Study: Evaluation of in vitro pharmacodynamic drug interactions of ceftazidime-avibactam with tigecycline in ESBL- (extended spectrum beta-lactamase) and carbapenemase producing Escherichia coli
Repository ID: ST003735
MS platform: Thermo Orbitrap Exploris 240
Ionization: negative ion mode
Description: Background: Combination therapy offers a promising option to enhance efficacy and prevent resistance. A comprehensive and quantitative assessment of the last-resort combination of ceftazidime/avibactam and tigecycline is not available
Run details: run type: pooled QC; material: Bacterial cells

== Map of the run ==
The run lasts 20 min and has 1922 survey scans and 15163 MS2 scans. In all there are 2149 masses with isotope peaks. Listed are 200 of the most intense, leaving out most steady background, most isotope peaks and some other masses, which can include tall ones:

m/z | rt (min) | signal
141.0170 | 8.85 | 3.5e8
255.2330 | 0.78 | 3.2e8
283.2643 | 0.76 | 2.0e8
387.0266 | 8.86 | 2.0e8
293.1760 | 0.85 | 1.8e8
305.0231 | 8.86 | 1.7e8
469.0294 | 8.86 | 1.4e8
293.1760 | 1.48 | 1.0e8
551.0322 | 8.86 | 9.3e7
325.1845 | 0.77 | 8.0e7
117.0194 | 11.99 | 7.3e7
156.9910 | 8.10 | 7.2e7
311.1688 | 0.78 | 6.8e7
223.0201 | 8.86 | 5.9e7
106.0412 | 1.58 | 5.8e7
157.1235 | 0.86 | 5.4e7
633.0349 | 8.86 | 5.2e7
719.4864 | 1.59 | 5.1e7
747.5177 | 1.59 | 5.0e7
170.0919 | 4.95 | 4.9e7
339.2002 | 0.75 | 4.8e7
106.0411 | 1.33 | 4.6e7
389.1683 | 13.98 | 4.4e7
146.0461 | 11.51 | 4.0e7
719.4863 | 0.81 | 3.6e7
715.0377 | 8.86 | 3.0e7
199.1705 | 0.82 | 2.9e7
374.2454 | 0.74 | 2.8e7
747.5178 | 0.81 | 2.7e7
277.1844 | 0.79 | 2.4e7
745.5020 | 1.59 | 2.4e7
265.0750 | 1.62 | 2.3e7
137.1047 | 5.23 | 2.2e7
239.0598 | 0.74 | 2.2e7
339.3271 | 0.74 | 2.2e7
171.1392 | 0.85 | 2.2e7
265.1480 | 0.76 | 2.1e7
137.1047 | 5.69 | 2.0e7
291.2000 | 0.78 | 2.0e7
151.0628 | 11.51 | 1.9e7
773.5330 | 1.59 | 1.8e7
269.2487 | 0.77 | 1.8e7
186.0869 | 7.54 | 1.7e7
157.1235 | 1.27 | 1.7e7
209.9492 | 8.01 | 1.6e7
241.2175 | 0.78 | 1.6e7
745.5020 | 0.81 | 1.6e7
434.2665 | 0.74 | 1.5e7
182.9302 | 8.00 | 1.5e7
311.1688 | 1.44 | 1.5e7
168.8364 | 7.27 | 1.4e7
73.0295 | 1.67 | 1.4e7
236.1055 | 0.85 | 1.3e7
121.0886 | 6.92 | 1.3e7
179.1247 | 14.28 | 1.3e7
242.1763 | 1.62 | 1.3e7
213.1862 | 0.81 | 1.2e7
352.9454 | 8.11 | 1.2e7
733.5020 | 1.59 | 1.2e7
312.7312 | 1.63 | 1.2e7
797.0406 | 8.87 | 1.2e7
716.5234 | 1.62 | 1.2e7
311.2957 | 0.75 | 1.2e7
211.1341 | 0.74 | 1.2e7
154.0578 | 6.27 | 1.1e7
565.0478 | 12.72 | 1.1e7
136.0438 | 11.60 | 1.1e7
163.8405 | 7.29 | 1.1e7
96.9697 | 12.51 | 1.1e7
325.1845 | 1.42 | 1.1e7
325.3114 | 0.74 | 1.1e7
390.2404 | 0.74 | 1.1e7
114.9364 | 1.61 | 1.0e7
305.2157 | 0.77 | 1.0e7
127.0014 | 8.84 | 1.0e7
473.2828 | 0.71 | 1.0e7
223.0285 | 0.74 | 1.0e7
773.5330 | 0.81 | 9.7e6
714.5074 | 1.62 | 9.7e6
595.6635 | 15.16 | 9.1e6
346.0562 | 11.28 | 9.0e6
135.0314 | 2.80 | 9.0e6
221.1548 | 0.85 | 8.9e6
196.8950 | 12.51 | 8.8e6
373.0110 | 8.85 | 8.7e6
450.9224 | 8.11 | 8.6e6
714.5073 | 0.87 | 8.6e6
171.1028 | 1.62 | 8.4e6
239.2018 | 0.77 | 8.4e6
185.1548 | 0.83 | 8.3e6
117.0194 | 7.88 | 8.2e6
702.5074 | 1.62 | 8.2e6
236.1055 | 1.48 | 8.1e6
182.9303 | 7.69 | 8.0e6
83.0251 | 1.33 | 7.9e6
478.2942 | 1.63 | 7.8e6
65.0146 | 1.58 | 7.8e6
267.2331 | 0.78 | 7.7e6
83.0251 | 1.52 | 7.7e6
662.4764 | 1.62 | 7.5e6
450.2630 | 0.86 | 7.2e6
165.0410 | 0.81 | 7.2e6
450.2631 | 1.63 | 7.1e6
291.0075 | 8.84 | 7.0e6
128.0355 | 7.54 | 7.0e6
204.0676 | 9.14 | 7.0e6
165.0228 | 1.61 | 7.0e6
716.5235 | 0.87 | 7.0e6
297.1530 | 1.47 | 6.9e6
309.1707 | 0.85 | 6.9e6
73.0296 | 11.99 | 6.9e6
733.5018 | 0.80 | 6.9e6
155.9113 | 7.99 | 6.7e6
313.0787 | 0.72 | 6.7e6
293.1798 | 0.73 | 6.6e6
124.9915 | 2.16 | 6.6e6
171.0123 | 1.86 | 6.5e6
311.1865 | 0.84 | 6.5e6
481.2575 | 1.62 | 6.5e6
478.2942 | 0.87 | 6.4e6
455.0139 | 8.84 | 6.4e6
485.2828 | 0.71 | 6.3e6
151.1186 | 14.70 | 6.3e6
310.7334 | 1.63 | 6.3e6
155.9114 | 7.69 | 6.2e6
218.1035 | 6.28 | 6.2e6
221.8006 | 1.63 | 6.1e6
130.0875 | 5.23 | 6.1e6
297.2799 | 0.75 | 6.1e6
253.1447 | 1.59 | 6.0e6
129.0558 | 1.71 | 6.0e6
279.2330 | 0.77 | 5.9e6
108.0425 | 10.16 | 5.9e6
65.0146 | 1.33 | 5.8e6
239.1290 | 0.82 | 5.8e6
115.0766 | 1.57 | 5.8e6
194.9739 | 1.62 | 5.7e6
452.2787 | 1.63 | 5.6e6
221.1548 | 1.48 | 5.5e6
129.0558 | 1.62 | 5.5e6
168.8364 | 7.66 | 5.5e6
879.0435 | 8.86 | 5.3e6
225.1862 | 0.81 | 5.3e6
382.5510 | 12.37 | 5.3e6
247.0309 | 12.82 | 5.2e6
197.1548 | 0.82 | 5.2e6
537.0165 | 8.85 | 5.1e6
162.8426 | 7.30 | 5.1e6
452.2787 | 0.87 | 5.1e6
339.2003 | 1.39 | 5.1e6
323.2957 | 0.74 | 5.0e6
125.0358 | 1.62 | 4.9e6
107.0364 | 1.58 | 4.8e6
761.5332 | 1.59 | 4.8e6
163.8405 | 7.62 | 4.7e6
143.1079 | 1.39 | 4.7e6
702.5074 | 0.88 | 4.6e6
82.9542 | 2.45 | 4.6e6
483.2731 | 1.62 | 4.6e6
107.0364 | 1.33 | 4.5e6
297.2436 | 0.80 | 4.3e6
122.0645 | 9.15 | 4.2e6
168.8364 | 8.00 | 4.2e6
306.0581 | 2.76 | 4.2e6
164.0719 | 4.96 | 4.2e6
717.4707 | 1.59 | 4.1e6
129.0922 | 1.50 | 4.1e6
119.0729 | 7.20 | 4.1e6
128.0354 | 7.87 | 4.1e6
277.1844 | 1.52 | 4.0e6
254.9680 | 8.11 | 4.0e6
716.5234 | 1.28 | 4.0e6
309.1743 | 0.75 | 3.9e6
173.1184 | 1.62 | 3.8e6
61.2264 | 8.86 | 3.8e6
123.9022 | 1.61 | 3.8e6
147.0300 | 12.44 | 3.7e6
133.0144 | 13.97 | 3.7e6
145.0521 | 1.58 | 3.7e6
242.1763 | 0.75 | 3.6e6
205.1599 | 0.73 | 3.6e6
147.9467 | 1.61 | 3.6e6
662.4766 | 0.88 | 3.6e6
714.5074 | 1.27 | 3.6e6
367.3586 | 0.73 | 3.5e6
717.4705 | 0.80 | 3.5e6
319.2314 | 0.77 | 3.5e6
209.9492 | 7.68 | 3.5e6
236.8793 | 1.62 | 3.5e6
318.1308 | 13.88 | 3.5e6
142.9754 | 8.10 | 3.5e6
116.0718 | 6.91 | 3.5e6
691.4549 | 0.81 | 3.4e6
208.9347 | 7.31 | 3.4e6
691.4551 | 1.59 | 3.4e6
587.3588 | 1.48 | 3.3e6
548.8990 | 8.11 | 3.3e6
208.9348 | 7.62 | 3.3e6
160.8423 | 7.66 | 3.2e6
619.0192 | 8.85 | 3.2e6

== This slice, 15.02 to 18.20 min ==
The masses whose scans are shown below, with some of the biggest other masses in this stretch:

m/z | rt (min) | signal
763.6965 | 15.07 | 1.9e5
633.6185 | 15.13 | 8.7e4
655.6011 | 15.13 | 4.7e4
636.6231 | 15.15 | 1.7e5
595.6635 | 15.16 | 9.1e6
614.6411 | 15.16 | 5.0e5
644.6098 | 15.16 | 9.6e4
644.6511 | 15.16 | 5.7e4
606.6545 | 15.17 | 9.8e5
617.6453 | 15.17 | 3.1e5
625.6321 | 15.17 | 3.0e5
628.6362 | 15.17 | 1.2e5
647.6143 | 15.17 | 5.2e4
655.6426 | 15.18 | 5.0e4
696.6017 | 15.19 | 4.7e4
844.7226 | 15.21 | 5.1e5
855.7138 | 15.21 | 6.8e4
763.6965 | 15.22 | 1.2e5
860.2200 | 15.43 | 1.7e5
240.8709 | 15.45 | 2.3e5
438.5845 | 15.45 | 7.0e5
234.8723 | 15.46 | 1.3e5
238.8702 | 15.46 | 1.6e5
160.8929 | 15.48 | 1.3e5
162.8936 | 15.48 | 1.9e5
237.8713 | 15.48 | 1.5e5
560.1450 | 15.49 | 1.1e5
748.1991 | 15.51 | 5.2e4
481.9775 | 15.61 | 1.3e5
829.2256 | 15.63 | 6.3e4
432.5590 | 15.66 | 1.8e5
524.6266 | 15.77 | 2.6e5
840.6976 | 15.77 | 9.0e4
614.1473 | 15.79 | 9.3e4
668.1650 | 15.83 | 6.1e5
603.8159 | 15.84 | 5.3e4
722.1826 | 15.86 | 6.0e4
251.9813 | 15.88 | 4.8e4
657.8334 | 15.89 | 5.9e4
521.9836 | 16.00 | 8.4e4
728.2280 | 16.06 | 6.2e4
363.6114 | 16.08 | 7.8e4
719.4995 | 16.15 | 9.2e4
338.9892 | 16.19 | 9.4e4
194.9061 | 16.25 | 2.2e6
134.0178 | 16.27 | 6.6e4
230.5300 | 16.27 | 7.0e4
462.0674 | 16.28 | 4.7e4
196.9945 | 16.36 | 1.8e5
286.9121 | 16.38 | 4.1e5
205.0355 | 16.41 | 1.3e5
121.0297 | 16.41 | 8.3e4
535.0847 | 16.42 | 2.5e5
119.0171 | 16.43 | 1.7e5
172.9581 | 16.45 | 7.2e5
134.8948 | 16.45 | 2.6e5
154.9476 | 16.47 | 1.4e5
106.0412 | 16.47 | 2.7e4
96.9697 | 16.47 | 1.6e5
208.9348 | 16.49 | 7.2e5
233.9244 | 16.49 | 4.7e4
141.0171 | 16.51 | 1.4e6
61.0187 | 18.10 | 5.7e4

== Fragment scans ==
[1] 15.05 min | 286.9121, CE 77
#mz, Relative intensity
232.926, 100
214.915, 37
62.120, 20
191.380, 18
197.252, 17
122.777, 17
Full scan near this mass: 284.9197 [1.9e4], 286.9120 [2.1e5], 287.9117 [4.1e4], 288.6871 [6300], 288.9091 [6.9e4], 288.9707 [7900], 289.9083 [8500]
Likely inorganic or metal-containing ion. This scan alone may not settle the call. Estimated probability 0.78.

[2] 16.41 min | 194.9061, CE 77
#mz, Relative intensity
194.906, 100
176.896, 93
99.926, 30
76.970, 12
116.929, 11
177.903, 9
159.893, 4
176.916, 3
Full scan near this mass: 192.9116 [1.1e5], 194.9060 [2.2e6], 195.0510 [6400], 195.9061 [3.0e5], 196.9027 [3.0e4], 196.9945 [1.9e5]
Likely inorganic or metal-containing ion. Estimated probability 0.80.

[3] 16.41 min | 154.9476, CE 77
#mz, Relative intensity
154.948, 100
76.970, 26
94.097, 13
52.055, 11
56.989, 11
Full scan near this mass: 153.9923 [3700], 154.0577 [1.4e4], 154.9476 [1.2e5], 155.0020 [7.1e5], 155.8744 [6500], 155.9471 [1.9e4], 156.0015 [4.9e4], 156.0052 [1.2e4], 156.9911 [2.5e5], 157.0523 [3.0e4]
Ion formula probably C2H3O4S2-. This scan alone may not settle the call. The spectrum may be mixed.

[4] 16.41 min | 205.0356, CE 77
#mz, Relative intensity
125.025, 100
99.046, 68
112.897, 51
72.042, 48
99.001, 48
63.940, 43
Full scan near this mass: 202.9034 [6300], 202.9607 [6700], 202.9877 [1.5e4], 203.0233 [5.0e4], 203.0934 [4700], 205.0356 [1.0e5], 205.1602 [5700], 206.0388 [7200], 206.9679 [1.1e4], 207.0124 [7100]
Likely formula C7H10O7 ([M-H]-, ion C7H9O7-).

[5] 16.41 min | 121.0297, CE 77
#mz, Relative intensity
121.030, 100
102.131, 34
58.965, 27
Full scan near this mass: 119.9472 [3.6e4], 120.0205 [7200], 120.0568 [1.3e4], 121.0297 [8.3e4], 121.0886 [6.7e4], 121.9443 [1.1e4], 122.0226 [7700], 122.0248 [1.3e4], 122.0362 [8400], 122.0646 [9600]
Ion formula C7H5O2-; adduct and structure open. This scan alone may not settle the call.

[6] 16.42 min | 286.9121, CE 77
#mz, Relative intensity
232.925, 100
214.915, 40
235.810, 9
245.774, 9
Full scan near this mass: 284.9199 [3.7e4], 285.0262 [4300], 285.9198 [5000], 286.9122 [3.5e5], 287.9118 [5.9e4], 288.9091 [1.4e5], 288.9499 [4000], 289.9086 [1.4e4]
Likely inorganic or metal-containing ion. Estimated probability 0.65.

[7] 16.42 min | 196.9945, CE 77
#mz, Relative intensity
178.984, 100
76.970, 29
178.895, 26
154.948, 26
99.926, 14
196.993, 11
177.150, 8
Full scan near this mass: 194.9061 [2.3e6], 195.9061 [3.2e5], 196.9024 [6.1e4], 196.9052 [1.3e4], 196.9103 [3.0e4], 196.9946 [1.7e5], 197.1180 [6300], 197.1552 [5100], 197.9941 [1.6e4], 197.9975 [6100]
Likely inorganic or metal-containing ion. Estimated probability 0.80.

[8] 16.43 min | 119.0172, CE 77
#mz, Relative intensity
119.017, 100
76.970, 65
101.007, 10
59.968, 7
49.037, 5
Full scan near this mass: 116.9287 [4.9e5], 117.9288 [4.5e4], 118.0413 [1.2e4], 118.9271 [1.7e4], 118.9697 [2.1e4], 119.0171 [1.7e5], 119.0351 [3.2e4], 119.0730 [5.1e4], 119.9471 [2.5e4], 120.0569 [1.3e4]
Ion formula probably C4H7O2S-. Estimated probability 0.51. Likely class: Sulfonyls.
Peak formulas, by exact mass:
  76.970: CHO2S- (loss of C3H6)
  101.007: C4H5OS- (loss of H2O)
  119.017: C4H7O2S- (precursor)

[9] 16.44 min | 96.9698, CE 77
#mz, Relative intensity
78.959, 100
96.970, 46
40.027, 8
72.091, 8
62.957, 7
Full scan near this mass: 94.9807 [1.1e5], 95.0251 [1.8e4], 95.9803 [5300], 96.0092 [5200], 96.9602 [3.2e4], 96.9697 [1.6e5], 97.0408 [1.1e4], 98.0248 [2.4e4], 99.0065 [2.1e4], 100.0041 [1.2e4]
Ion formula probably CH2ClO3-. Estimated probability 0.71.
Peak formulas, by exact mass:
  78.959: CClO2- (loss of H2O)
  96.970: CH2ClO3- (precursor)
Chance of each structure for CH3ClO3 [M-H]-:
  chloromethanetriol, OC(O)(O)Cl 0.37
  other 0.63

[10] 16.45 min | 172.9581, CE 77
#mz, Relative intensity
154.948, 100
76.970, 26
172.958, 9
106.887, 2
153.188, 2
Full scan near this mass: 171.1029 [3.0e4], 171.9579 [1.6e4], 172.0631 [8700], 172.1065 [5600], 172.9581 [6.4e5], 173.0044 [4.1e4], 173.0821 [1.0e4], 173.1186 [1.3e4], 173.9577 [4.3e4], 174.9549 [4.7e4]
Likely inorganic or metal-containing ion. Estimated probability 0.65.

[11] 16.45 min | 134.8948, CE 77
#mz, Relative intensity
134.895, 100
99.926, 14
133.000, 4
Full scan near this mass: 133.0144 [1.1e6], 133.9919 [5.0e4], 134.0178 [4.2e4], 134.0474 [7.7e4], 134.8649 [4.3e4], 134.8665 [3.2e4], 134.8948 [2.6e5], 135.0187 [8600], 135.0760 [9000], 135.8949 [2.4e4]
Likely inorganic or metal-containing ion. This scan alone may not settle the call. Estimated probability 0.78.

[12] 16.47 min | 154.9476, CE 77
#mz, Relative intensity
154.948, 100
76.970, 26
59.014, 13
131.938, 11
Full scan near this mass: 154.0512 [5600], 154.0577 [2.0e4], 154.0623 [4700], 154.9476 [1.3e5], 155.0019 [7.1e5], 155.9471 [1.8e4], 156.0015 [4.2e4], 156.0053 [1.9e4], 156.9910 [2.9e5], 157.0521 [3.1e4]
Ion formula C2H3O4S2-; adduct and structure open. This scan alone may not settle the call. Estimated probability 0.91. The spectrum may be mixed.
Peak formulas, by exact mass:
  59.014: C2H3O2- (loss of O2S2)
  76.970: CHO2S- (loss of CH2O2S)
  154.948: C2H3O4S2- (precursor)

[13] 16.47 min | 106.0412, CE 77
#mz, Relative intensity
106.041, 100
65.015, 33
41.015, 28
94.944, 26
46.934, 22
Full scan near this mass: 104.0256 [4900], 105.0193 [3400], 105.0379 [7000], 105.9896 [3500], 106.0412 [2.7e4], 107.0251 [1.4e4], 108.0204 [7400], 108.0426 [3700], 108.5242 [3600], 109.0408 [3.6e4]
Likely formula C5H5N3 ([M-H]-, ion C5H4N3-). Estimated probability 0.90.
Peak formulas, by exact mass:
  65.015: C3HN2- (loss of C2H3N)
  106.041: C5H4N3- (precursor)

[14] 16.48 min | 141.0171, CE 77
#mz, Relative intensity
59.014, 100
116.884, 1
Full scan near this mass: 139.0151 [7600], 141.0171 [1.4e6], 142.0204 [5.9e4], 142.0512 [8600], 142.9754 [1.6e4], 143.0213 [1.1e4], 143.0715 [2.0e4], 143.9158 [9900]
Ion formula probably C4H6NaO4-. Another ion of the same compound would help confirm this. Estimated probability 0.81.
Peak formulas, by exact mass:
  59.014: C2H3O2- (loss of C2H3NaO2)

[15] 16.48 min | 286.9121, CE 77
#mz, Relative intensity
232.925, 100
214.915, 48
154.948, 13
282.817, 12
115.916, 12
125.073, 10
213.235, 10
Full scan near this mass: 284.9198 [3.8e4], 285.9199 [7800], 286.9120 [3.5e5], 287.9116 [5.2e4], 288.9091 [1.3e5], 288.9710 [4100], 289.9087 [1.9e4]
Likely inorganic or metal-containing ion. This scan alone may not settle the call. Estimated probability 0.78.

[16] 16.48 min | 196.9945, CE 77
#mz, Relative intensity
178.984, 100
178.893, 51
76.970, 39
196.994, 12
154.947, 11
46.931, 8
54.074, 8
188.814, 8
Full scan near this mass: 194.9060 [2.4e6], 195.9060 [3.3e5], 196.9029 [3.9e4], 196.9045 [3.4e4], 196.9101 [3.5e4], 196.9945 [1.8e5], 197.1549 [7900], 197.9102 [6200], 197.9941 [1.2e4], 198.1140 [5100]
Likely inorganic or metal-containing ion. Estimated probability 0.80.

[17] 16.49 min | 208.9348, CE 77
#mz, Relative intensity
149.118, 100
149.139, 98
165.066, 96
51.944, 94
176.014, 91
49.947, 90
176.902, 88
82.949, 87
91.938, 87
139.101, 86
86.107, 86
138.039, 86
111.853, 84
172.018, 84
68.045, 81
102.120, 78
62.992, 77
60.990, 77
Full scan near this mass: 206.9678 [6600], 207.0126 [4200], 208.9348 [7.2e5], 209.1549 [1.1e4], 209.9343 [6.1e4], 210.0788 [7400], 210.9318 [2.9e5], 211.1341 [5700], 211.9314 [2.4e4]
Ion formula probably C5H3Cl2N2OS-. This scan alone may not settle the call. Some main peaks are unassigned, so the spectrum may be mixed.

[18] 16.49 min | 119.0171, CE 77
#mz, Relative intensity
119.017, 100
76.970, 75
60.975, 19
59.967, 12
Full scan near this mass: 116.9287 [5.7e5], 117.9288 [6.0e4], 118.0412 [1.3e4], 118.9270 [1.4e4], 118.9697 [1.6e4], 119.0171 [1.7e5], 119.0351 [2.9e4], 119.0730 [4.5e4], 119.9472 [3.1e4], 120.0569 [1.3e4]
Ion formula probably C4H7O2S-. Estimated probability 0.51. Likely class: Sulfonyls.
Peak formulas, by exact mass:
  60.975: CHOS- (loss of C3H6O)
  76.970: CHO2S- (loss of C3H6)
  119.017: C4H7O2S- (precursor)

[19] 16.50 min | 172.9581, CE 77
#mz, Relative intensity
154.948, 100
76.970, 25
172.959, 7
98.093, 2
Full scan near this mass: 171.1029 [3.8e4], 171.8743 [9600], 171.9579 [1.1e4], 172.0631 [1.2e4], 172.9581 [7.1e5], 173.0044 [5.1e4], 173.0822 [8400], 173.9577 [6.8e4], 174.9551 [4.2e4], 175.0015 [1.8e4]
Ion formula probably C2H5O5S2-. Another ion of the same compound would help confirm this. Estimated probability 0.82.
Peak formulas, by exact mass:
  76.970: CHO2S- (loss of CH4O3S)
  154.948: C2H3O4S2- (loss of H2O)
  172.959: C2H5O5S2- (precursor)

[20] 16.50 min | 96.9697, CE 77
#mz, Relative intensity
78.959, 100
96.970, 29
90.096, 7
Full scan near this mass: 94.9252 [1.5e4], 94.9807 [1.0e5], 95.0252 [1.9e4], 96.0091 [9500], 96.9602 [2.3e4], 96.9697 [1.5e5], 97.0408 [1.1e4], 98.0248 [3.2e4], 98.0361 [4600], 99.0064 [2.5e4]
Ion formula probably CH2ClO3-. This scan alone may not settle the call. Estimated probability 0.88.
Peak formulas, by exact mass:
  78.959: CClO2- (loss of H2O)
  96.970: CH2ClO3- (precursor)
Chance of each structure for CH3ClO3 [M-H]-:
  chloromethanetriol, OC(O)(O)Cl 0.22
  other 0.78

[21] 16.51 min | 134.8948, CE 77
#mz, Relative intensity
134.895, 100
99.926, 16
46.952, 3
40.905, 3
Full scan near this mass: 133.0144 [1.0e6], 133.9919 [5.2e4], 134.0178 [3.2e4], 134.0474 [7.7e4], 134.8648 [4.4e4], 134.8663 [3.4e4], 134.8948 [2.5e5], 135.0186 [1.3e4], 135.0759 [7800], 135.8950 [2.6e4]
Likely inorganic or metal-containing ion. This scan alone may not settle the call. Estimated probability 0.78.

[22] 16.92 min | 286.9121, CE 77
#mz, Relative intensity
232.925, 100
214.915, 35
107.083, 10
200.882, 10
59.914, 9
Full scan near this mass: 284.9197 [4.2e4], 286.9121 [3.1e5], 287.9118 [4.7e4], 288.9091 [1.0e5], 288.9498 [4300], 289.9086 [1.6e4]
Likely inorganic or metal-containing ion. Estimated probability 0.65.

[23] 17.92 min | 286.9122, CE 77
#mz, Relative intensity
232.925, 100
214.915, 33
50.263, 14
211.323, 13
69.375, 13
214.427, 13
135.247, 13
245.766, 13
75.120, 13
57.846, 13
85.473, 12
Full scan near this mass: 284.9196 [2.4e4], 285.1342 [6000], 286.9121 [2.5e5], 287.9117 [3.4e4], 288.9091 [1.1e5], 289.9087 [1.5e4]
Likely inorganic or metal-containing ion. This scan alone may not settle the call. Estimated probability 0.78.

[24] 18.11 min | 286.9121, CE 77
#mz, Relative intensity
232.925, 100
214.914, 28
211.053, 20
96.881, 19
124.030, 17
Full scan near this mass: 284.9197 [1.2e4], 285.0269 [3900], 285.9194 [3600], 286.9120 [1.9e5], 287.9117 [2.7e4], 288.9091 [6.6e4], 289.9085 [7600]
Likely inorganic or metal-containing ion. Estimated probability 0.65.

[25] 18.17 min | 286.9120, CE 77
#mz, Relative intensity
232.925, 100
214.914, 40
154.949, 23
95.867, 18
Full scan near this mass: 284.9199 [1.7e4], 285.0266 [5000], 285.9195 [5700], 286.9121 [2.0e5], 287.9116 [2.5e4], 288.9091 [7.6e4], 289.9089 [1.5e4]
Likely inorganic or metal-containing ion. This scan alone may not settle the call. Estimated probability 0.78.

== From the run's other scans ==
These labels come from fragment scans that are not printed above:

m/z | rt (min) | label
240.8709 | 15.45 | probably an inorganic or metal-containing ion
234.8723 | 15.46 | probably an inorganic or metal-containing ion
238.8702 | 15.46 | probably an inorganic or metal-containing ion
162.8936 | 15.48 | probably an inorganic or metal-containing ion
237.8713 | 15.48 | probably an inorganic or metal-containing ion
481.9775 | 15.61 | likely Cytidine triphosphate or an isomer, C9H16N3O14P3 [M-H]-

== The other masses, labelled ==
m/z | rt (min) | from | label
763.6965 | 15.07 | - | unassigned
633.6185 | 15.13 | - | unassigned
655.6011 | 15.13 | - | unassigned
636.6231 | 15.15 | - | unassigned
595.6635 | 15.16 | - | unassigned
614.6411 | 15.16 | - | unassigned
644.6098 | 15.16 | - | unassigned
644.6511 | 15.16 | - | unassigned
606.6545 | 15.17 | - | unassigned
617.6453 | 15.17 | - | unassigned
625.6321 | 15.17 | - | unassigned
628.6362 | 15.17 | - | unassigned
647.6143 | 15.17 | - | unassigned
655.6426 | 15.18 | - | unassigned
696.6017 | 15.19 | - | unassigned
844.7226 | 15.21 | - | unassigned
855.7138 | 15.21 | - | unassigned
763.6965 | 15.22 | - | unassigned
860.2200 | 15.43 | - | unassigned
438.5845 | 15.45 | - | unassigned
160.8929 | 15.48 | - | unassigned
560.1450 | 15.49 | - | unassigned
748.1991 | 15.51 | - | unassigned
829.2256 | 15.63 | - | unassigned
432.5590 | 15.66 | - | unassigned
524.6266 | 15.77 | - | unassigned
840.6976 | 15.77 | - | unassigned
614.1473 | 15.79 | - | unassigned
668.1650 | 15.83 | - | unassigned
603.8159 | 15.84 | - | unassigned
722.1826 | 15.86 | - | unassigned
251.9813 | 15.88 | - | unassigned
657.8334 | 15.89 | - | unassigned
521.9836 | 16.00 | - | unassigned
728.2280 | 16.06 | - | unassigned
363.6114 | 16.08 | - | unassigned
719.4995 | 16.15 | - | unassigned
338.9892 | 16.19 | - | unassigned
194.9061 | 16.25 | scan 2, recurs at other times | probably an inorganic or metal-containing ion (perhaps background, or a peak's tail)
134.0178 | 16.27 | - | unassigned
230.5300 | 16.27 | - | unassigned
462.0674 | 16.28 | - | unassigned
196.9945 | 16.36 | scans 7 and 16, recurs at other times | probably an inorganic or metal-containing ion (perhaps background, or a peak's tail)
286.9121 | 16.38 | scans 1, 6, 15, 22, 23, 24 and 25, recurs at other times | probably an inorganic or metal-containing ion (perhaps background, or a peak's tail)
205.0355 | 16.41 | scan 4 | probably C7H10O7 [M-H]-
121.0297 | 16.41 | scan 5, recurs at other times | probably C7H5O2- (perhaps background, or a peak's tail)
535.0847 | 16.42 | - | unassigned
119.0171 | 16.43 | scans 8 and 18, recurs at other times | tentatively C4H7O2S- (perhaps background, or a peak's tail)
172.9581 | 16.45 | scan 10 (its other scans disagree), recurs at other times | probably an inorganic or metal-containing ion (perhaps background, or a peak's tail)
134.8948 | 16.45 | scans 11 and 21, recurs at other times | probably an inorganic or metal-containing ion (perhaps background, or a peak's tail)
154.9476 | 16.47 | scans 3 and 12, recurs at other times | tentatively C2H3O4S2- (the spectrum may be mixed) (perhaps background, or a peak's tail)
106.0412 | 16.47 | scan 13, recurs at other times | probably C5H5N3 [M-H]- (perhaps background, or a peak's tail)
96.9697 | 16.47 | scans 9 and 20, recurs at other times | tentatively CH2ClO3- (perhaps background, or a peak's tail)
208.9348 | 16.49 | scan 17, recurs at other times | tentatively C5H3Cl2N2OS- (the spectrum may be mixed) (perhaps background, or a peak's tail)
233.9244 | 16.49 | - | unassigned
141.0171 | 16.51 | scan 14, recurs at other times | tentatively C4H6NaO4- (perhaps background, or a peak's tail)
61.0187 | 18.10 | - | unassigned